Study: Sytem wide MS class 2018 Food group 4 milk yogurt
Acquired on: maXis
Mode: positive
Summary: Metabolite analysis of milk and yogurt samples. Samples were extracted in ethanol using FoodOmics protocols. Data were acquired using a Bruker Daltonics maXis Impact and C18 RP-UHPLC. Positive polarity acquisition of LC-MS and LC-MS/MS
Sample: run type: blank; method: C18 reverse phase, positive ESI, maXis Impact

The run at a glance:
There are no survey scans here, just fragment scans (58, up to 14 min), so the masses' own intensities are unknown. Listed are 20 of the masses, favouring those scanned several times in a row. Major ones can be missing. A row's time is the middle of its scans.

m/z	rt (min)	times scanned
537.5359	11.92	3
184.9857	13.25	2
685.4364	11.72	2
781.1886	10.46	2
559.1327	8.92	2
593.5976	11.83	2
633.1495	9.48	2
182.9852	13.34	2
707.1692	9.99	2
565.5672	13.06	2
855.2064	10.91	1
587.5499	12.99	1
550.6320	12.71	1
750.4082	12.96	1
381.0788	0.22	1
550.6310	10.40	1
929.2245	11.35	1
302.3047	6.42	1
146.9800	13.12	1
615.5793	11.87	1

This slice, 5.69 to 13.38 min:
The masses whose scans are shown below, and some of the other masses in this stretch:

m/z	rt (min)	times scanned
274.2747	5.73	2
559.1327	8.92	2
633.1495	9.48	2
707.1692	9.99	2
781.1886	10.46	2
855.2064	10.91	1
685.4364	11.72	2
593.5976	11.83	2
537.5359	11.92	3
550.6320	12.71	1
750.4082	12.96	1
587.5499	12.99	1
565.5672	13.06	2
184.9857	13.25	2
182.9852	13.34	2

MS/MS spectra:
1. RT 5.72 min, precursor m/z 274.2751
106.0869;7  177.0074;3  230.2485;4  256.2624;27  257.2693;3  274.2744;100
Ion formula probably C16H36NO2+. Confidence 0.71.
Fragment ions: 106.0869 C4H12NO2+; 230.2485 C14H32NO+ (loss of C2H4O); 256.2624 C16H34NO+ (loss of H2O); 274.2744 C16H36NO2+ (precursor)

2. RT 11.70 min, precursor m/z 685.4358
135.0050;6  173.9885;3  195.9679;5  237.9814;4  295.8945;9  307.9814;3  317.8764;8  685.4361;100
Composition C42H63NaO4P+; not identified further. Another ion of the same compound would help confirm this.

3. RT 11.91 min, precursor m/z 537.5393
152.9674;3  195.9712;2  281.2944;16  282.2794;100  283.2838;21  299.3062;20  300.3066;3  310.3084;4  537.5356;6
[M+H]+ of C34H68N2O2; probably N-[2-(hexadecanoylamino)ethyl]hexadecanamide, CCCCCCCCCCCCCCCC(=O)NCCNC(=O)CCCCCCCCCCCCCCC or a near isomer. Confidence 0.72. Class: Fatty Acyls.
Fragment ions: 281.2944 C18H37N2+; 282.2794 C18H36NO+; 299.3062 C18H39N2O+; 537.5356 C34H69N2O2+ (precursor)

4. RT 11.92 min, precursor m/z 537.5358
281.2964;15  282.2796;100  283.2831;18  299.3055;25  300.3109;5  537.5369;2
Tentatively N-[2-(hexadecanoylamino)ethyl]hexadecanamide, CCCCCCCCCCCCCCCC(=O)NCCNC(=O)CCCCCCCCCCCCCCC or a related isomer (C34H68N2O2, [M+H]+). Confidence 0.68. Class: Fatty Acyls.
Fragment ions: 281.2964 C18H37N2+; 282.2796 C18H36NO+; 299.3055 C18H39N2O+; 537.5369 C34H69N2O2+ (precursor)

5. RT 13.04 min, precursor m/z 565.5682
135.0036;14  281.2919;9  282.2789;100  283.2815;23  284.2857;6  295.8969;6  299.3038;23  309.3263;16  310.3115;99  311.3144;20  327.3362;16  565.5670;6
[M+H]+ of C36H72N2O2; probably N-[2-(hexadecanoylamino)ethyl]octadecanamide, CCCCCCCCCCCCCCCCCC(=O)NCCNC(=O)CCCCCCCCCCCCCCC or a near isomer. Confidence 0.73.
Fragment ions: 282.2789 C18H36NO+; 309.3263 C20H41N2+; 310.3115 C20H40NO+; 327.3362 C20H43N2O+; 565.5670 C36H73N2O2+ (precursor)

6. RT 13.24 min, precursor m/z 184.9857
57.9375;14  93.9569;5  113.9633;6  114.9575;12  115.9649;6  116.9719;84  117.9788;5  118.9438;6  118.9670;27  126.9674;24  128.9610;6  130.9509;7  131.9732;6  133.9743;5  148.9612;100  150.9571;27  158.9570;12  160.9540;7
Reads as inorganic or metal-containing ion. Confidence 0.80.

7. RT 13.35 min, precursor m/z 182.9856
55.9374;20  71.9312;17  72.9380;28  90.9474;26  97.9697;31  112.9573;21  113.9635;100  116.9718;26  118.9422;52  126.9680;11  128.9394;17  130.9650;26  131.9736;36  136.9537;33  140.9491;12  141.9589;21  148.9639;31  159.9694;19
Reads as inorganic or metal-containing ion. Confidence 0.80.

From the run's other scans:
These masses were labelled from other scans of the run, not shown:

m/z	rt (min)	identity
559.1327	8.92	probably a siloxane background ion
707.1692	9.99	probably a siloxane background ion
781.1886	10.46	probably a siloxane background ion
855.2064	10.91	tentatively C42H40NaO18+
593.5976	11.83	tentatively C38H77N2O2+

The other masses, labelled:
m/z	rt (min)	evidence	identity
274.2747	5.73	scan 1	tentatively C16H36NO2+
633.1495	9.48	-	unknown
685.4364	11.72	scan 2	probably C42H63NaO4P+
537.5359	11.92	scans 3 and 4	likely N-[2-(hexadecanoylamino)ethyl]hexadecanamide or an isomer, C34H68N2O2 [M+H]+, usually a lab contaminant
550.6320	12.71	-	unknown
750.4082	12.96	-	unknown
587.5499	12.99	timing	probably [M+Na]+ of the molecule that gives 565.5672 (likely N-[2-(hexadecanoylamino)ethyl]octadecanamide or an isomer), usually a lab contaminant
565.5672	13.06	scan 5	likely N-[2-(hexadecanoylamino)ethyl]octadecanamide or an isomer, C36H72N2O2 [M+H]+, usually a lab contaminant
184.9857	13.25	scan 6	probably an inorganic or metal-containing ion
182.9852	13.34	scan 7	probably an inorganic or metal-containing ion

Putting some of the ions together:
- At 13.06 min, 2 masses probably come from one molecule, likely N-[2-(hexadecanoylamino)ethyl]octadecanamide or an isomer (C36H72N2O2), usually a lab contaminant: 565.5672 [M+H]+ and 587.5499 [M+Na]+.